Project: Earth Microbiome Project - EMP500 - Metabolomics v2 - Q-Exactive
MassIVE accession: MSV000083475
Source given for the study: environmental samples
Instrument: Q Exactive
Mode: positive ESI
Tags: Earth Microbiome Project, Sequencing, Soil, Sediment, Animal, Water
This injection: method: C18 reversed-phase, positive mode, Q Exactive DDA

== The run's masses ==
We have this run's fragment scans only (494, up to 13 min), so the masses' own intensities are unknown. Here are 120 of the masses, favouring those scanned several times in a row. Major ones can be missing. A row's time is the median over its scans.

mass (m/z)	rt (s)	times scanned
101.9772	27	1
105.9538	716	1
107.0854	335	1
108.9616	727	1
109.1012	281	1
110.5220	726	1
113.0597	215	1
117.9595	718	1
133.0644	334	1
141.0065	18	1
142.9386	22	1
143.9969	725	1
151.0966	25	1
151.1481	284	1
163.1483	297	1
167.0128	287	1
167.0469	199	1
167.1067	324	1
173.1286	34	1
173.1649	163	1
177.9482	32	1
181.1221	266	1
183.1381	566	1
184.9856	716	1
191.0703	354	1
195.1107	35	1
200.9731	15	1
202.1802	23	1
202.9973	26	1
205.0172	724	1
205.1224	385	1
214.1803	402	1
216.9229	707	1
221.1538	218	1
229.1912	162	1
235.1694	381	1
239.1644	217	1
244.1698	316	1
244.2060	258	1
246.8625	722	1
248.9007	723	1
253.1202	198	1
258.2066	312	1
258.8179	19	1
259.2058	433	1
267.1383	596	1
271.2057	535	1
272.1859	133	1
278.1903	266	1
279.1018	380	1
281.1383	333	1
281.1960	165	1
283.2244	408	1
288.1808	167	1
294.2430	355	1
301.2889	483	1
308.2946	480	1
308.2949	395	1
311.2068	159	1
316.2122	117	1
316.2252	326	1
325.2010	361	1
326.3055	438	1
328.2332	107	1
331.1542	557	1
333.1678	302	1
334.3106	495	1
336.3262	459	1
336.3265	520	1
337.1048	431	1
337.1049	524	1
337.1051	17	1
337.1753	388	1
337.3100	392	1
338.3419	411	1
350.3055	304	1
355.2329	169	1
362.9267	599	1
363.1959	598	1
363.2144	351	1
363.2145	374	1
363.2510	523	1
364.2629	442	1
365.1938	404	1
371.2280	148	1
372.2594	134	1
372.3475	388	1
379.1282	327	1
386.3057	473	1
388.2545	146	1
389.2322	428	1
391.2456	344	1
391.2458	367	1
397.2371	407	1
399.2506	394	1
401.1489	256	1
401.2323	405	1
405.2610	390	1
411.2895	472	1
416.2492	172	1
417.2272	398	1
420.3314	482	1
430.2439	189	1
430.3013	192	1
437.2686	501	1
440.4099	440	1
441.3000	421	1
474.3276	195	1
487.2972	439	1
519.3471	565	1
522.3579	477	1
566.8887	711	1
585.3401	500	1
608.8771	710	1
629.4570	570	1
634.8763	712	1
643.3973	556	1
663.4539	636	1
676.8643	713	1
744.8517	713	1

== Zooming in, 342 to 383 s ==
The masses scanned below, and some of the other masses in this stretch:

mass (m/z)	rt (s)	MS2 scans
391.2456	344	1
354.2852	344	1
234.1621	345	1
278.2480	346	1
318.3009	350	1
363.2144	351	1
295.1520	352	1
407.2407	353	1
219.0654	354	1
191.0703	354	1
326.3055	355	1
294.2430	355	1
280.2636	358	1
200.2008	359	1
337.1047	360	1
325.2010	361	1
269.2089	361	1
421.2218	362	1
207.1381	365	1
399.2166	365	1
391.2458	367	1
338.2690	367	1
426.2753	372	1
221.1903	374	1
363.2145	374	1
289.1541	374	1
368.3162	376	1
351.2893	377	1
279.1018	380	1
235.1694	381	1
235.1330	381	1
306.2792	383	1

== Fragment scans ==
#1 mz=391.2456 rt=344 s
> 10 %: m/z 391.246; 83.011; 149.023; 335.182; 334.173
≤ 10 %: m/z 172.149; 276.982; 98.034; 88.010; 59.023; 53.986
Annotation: Tentative composition C21H36NaO5+.
Annotated peaks: 391.246: precursor; 335.182: C17H28NaO5+ loss of C4H8; 149.023: C8H5O3+; 83.011: C2H4NaO2+
Ranked candidates for C21H36O5 [M+Na]+: CCCCCCCc1ccc(OCCOCCOCCOCCO)cc1 (in silico) 0.12; other 0.88

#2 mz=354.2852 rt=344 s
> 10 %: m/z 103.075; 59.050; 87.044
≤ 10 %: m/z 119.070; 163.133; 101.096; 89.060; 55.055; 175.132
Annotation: Likely formula C17H36O6 ([M+NH4]+, ion C17H40NO6+). Likely class: Organooxygen compounds.
Annotated peaks: 103.075: C5H11O2+; 87.044: C4H7O2+; 59.050: C3H7O+
Ranked candidates for C17H36O6 [M+NH4]+: CCCCOCCOCCOCOCCOCCOCCCC 0.42; other 0.58

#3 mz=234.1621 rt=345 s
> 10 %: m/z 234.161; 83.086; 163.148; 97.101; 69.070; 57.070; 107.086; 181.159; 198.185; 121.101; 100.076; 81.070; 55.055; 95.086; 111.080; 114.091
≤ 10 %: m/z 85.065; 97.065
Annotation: Tentative composition C12H25ClNO+.
Annotated peaks: 234.161: precursor; 198.185: C12H24NO+ loss of HCl; 121.101: C9H13+; 114.091: C6H12NO+; 111.080: C7H11O+; 107.086: C8H11+; 100.076: C5H10NO+; 97.101: C7H13+; 97.065: C6H9O+; 95.086: C7H11+; 85.065: C5H9O+; 83.086: C6H11+; 81.070: C6H9+; 69.070: C5H9+; 57.070: C4H9+; 55.055: C4H7+
Ranked candidates for C12H24ClNO [M+H]+: 12-chlorododecanamide, NC(=O)CCCCCCCCCCCCl 0.37; other 0.63

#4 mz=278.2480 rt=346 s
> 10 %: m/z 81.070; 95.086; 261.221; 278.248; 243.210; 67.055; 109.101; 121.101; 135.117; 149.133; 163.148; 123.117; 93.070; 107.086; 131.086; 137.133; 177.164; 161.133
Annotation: Ion formula C18H32NO+; adduct and structure open.
Annotated peaks: 278.248: precursor; 261.221: C18H29O+ loss of NH3; 243.210: C18H27+ loss of H2O + NH3; 177.164: C13H21+; 163.148: C12H19+; 161.133: C12H17+; 149.133: C11H17+; 137.133: C10H17+; 135.117: C10H15+; 131.086: C10H11+; 123.117: C9H15+; 121.101: C9H13+; 109.101: C8H13+; 107.086: C8H11+; 95.086: C7H11+; 93.070: C7H9+; 81.070: C6H9+; 67.055: C5H7+

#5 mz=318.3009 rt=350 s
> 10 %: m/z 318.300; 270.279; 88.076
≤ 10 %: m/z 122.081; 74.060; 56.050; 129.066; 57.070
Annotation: Tentatively N,N-bis(2-hydroxyethyl)tetradecan-1-amine oxide, CCCCCCCCCCCCCC[N+]([O-])(CCO)CCO or a related isomer (C18H39NO3, [M+H]+). Likely class: Organonitrogen compounds.
Annotated peaks: 318.300: precursor; 270.279: C17H36NO+ loss of CH4O2; 122.081: C4H12NO3+; 88.076: C4H10NO+; 74.060: C3H8NO+; 57.070: C4H9+; 56.050: C3H6N+

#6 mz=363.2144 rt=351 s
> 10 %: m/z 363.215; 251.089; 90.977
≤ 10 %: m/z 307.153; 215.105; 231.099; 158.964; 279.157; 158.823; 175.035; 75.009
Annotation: Tentative composition C19H32NaO5+. Another ion of the same compound would help confirm this.
Annotated peaks: 363.215: precursor; 279.157: C14H24NaO4+ loss of C5H8O; 251.089: C11H16NaO5+; 231.099: C12H16NaO3+; 215.105: C12H16NaO2+

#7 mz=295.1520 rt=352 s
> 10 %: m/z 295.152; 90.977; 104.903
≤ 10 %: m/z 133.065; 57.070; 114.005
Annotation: Tentative composition C14H24NaO5+. Another ion of the same compound would help confirm this.

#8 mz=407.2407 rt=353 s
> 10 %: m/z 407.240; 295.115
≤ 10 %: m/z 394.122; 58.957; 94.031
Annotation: Tentative composition C21H36NaO6+.
Annotated peaks: 407.240: precursor; 295.115: C13H20NaO6+

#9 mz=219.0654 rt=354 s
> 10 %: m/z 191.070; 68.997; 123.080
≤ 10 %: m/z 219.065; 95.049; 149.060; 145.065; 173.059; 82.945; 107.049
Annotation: Likely formula C12H10O4 ([M+H]+, ion C12H11O4+).
Annotated peaks: 219.065: precursor; 191.070: C11H11O3+ loss of CO; 149.060: C9H9O2+ loss of C3H2O2; 145.065: C10H9O+ loss of C2H2O3; 95.049: C6H7O+; 68.997: C3HO2+
Ranked candidates for C12H10O4 [M+H]+: 4,5-dihydroxy-6,7-dimethylnaphthalene-1,2-dione, Cc1cc2c(c(O)c1C)C(O)=CC(=O)C2=O 0.16; 4-hydroxy-7-methoxy-5-methylnaphthalene-1,2-dione, COc1cc(C)c2c(c1)C(=O)C(=O)C=C2O 0.05; 6-Ethyl-2-hydroxyjuglone, CCc1ccc2c(c1O)C(=O)C=C(O)C2=O 0.04; other 0.75

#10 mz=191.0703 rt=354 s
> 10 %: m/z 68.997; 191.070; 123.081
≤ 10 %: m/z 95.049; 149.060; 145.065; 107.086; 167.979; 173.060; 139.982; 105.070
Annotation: Ion formula C11H11O3+; adduct and structure open.
Annotated peaks: 191.070: precursor; 149.060: C9H9O2+ loss of C2H2O; 145.065: C10H9O+ loss of CH2O2; 95.049: C6H7O+ loss of C5H4O2; 68.997: C3HO2+

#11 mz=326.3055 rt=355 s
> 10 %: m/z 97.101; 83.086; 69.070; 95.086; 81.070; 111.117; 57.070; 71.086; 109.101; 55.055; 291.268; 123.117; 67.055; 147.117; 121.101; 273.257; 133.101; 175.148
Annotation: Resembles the [M+H]+ spectrum of FA 18:1 amide (m/z 282.2791); the precursor differs by +C2H4O. Likely C20H39NO2, observed as [M+H]+. The link is tentative.
Annotated peaks: 291.268: C20H35O+ loss of H2O + NH3; 123.117: C9H15+; 121.101: C9H13+; 111.117: C8H15+; 109.101: C8H13+; 97.101: C7H13+; 95.086: C7H11+; 83.086: C6H11+; 81.070: C6H9+; 71.086: C5H11+; 69.070: C5H9+; 67.055: C5H7+; 57.070: C4H9+; 55.055: C4H7+

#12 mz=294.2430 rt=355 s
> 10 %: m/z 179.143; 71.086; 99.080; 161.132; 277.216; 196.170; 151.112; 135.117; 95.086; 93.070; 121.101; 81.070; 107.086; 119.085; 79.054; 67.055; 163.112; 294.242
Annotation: Ion formula C18H32NO2+; adduct and structure open.
Annotated peaks: 294.242: precursor; 277.216: C18H29O2+ loss of NH3; 196.170: C12H22NO+ loss of C6H10O; 179.143: C12H19O+; 163.112: C11H15O+; 161.132: C12H17+; 151.112: C10H15O+; 135.117: C10H15+; 121.101: C9H13+; 119.085: C9H11+; 107.086: C8H11+; 99.080: C6H11O+; 95.086: C7H11+; 93.070: C7H9+; 81.070: C6H9+; 79.054: C6H7+; 71.086: C5H11+; 67.055: C5H7+

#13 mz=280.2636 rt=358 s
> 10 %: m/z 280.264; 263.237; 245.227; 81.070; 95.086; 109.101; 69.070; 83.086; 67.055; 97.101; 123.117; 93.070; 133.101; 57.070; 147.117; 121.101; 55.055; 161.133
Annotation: Tentatively the lipid FA 18:2 amide (C18H33NO, [M+H]+).
Annotated peaks: 280.264: precursor; 263.237: C18H31O+ loss of NH3; 245.227: C18H29+ loss of H2O + NH3; 147.117: C11H15+; 133.101: C10H13+; 123.117: C9H15+; 121.101: C9H13+; 109.101: C8H13+; 97.101: C7H13+; 95.086: C7H11+; 93.070: C7H9+; 83.086: C6H11+; 81.070: C6H9+; 69.070: C5H9+; 67.055: C5H7+; 57.070: C4H9+; 55.055: C4H7+

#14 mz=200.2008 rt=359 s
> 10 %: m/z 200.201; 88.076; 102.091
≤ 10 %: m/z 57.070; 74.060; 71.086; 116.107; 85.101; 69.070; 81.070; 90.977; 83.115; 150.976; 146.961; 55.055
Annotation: Likely Dodecanamide, CCCCCCCCCCCC(N)=O or a close isomer (C12H25NO, [M+H]+). Likely class: Fatty Acyls.
Annotated peaks: 200.201: precursor; 116.107: C6H14NO+ loss of C6H12; 102.091: C5H12NO+ loss of C7H14; 88.076: C4H10NO+; 85.101: C6H13+; 81.070: C6H9+; 74.060: C3H8NO+; 71.086: C5H11+; 69.070: C5H9+; 57.070: C4H9+; 55.055: C4H7+

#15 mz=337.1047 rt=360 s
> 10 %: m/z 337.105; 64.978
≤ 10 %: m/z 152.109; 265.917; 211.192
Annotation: Tentative composition C18H18NaO5+. This scan alone may not settle the call.

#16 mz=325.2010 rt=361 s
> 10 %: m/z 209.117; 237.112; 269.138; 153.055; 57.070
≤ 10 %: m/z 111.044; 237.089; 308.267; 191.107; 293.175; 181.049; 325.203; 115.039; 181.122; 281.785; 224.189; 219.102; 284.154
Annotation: Likely formula C18H28O5 ([M+H]+, ion C18H29O5+).
Annotated peaks: 325.203: precursor; 293.175: C17H25O4+ loss of CH4O; 269.138: C14H21O5+ loss of C4H8; 237.112: C13H17O4+ loss of C5H12O; 209.117: C12H17O3+; 191.107: C12H15O2+; 153.055: C8H9O3+; 111.044: C6H7O2+; 57.070: C4H9+

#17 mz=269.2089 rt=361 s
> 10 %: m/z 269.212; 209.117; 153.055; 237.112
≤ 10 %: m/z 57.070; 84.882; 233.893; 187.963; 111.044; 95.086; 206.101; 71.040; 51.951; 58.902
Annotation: Small ions: 111.044 C6H7O2+, 57.070 C4H9+.

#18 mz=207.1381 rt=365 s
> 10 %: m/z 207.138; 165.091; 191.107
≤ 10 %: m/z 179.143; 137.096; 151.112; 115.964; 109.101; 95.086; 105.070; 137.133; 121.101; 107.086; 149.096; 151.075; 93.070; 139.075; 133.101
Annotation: Ion formula C13H19O2+; adduct and structure open.
Annotated peaks: 207.138: precursor; 191.107: C12H15O2+ loss of CH4; 179.143: C12H19O+ loss of CO; 165.091: C10H13O2+ loss of C3H6; 151.112: C10H15O+ loss of C3H4O; 151.075: C9H11O2+ loss of C4H8; 149.096: C10H13O+ loss of C3H6O; 139.075: C8H11O2+ loss of C5H8; 137.133: C10H17+ loss of C3H2O2; 137.096: C9H13O+ loss of C4H6O; 133.101: C10H13+ loss of C3H6O2; 121.101: C9H13+ loss of C4H6O2; 109.101: C8H13+ loss of C5H6O2; 107.086: C8H11+; 105.070: C8H9+; 95.086: C7H11+; 93.070: C7H9+

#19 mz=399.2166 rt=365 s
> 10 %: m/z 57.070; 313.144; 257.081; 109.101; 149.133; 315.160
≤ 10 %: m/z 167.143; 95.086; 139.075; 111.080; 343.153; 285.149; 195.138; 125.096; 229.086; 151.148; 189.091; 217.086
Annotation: Ion formula C24H31O5+; adduct and structure open.
Annotated peaks: 315.160: C19H23O4+ loss of C5H8O; 313.144: C19H21O4+ loss of C5H10O; 285.149: C18H21O3+; 257.081: C15H13O4+; 229.086: C14H13O3+; 217.086: C13H13O3+; 195.138: C12H19O2+; 189.091: C12H13O2+; 167.143: C11H19O+; 151.148: C11H19+; 149.133: C11H17+; 139.075: C8H11O2+; 125.096: C8H13O+; 111.080: C7H11O+; 109.101: C8H13+; 95.086: C7H11+; 57.070: C4H9+

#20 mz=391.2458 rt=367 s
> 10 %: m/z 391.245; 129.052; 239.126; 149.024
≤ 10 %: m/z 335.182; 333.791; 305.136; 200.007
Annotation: Tentative composition C21H36NaO5+.
Annotated peaks: 391.245: precursor; 305.136: C15H22NaO5+ loss of C6H14; 239.126: C11H20NaO4+; 149.024: C8H5O3+; 129.052: C4H10NaO3+
Ranked candidates for C21H36O5 [M+Na]+: CCCCCCCCCc1ccc(OCCOCCOCCO)c(O)c1 (in silico) 0.07; CCCCCCCc1ccc(OCCOCCOCCOCCO)cc1 (in silico) 0.06; other 0.87

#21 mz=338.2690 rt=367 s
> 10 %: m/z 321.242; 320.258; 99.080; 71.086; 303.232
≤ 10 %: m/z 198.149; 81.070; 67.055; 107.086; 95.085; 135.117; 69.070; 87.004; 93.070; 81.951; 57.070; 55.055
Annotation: Tentative composition C20H36NO3+. Another ion of the same compound would help confirm this.
Annotated peaks: 321.242: C20H33O3+ loss of NH3; 320.258: C20H34NO2+ loss of H2O; 303.232: C20H31O2+ loss of H2O + NH3; 198.149: C11H20NO2+; 135.117: C10H15+; 107.086: C8H11+; 99.080: C6H11O+; 95.085: C7H11+; 93.070: C7H9+; 81.070: C6H9+; 71.086: C5H11+; 69.070: C5H9+; 67.055: C5H7+

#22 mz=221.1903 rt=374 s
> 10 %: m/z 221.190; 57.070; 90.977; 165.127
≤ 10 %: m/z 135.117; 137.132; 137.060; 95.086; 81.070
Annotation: Likely formula C15H24O ([M+H]+, ion C15H25O+).
Annotated peaks: 221.190: precursor; 165.127: C11H17O+ loss of C4H8; 137.132: C10H17+ loss of C5H8O; 135.117: C10H15+ loss of C5H10O; 95.086: C7H11+; 81.070: C6H9+; 57.070: C4H9+

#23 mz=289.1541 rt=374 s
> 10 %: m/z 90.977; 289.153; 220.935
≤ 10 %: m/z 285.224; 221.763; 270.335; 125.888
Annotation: Tentative composition C12H27NaO4P+. This scan alone may not settle the call. Much of the strong signal is not assigned to this ion.

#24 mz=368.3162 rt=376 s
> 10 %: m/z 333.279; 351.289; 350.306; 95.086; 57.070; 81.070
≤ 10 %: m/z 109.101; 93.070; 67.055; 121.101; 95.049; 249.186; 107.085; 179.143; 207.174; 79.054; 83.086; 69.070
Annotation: Ion formula C22H42NO3+; adduct and structure open.
Annotated peaks: 351.289: C22H39O3+ loss of NH3; 350.306: C22H40NO2+ loss of H2O; 333.279: C22H37O2+ loss of H2O + NH3; 207.174: C14H23O+; 179.143: C12H19O+; 121.101: C9H13+; 109.101: C8H13+; 107.085: C8H11+; 95.086: C7H11+; 95.049: C6H7O+; 93.070: C7H9+; 83.086: C6H11+; 81.070: C6H9+; 79.054: C6H7+; 67.055: C5H7+; 57.070: C4H9+

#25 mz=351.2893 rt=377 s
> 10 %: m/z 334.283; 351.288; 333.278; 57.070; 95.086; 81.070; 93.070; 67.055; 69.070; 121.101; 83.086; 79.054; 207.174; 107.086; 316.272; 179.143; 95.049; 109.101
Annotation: Ion formula C22H39O3+; adduct and structure open.
Annotated peaks: 351.288: precursor; 333.278: C22H37O2+ loss of H2O; 207.174: C14H23O+; 179.143: C12H19O+; 121.101: C9H13+; 109.101: C8H13+; 107.086: C8H11+; 95.086: C7H11+; 95.049: C6H7O+; 93.070: C7H9+; 83.086: C6H11+; 81.070: C6H9+; 79.054: C6H7+; 69.070: C5H9+; 67.055: C5H7+; 57.070: C4H9+

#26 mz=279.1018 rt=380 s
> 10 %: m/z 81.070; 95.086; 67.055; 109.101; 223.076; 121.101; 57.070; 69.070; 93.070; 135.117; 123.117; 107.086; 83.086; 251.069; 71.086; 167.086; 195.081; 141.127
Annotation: Tentative composition C18H15O3+.

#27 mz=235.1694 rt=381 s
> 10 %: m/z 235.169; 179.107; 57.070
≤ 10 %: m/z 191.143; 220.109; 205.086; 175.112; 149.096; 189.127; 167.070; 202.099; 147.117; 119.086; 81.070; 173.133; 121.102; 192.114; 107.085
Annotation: Likely 3,5-Ditert-butyl-4-hydroxybenzaldehyde, CC(C)(C)c1cc(C=O)cc(C(C)(C)C)c1O (C15H22O2, [M+H]+).
Annotated peaks: 235.169: precursor; 191.143: C13H19O+ loss of C2H4O; 189.127: C13H17O+ loss of C2H6O; 179.107: C11H15O2+ loss of C4H8; 175.112: C12H15O+ loss of C3H8O; 173.133: C13H17+ loss of C2H6O2; 149.096: C10H13O+ loss of C5H10O; 147.117: C11H15+ loss of C4H8O2; 121.102: C9H13+; 119.086: C9H11+; 107.085: C8H11+; 81.070: C6H9+; 57.070: C4H9+
Ranked candidates for C15H22O2 [M+H]+: 3,5-Ditert-butyl-4-hydroxybenzaldehyde, CC(C)(C)c1cc(C=O)cc(C(C)(C)C)c1O 0.81; 3,5-Di-tert-butylsalicylaldehyde, CC(C)(C)c1cc(C=O)c(O)c(C(C)(C)C)c1 0.06; other 0.13

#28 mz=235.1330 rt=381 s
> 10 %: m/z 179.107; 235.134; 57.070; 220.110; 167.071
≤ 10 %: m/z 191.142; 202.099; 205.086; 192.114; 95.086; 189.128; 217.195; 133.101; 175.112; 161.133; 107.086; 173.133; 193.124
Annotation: Ion formula C14H19O3+; adduct and structure open.
Annotated peaks: 235.134: precursor; 220.110: C13H16O3+•; 205.086: C12H13O3+ loss of C2H6; 191.142: C13H19O+ loss of CO2; 189.128: C13H17O+ loss of CH2O2; 179.107: C11H15O2+ loss of C3H4O; 175.112: C12H15O+ loss of C2H4O2; 173.133: C13H17+ loss of CH2O3; 167.071: C9H11O3+ loss of C5H8; 161.133: C12H17+ loss of C2H2O3; 133.101: C10H13+; 107.086: C8H11+; 95.086: C7H11+; 57.070: C4H9+

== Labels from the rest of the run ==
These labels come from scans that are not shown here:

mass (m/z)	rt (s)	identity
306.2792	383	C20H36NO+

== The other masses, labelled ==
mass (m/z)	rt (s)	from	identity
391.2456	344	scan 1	tentatively C21H36NaO5+
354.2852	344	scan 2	probably C17H36O6 [M+NH4]+
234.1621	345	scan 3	tentatively C12H25ClNO+
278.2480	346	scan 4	C18H32NO+
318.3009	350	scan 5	tentatively N,N-bis(2-hydroxyethyl)tetradecan-1-amine oxide or an isomer, C18H39NO3 [M+H]+, usually a lab contaminant
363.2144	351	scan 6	tentatively C19H32NaO5+
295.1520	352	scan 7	tentatively C14H24NaO5+
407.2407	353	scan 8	tentatively C21H36NaO6+
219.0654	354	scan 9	probably C12H10O4 [M+H]+
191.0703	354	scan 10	C11H11O3+
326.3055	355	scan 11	probably C20H39NO2 [M+H]+
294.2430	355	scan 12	C18H32NO2+
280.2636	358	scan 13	tentatively FA 18:2 amide, C18H33NO [M+H]+
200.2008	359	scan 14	likely Dodecanamide or an isomer, C12H25NO [M+H]+, usually a lab contaminant
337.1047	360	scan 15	tentatively C18H18NaO5+
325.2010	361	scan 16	probably C18H28O5 [M+H]+
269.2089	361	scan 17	no label
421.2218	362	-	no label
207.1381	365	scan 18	C13H19O2+
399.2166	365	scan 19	C24H31O5+
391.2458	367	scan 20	tentatively C21H36NaO5+
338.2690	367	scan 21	tentatively C20H36NO3+
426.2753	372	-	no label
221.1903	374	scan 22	probably C15H24O [M+H]+
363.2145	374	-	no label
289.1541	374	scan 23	tentatively C12H27NaO4P+ (the spectrum may be mixed)
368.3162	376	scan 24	C22H42NO3+
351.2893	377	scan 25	C22H39O3+
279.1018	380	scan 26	tentatively C18H15O3+
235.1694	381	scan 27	likely 3,5-Ditert-butyl-4-hydroxybenzaldehyde, C15H22O2 [M+H]+, usually a lab contaminant
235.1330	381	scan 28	C14H19O3+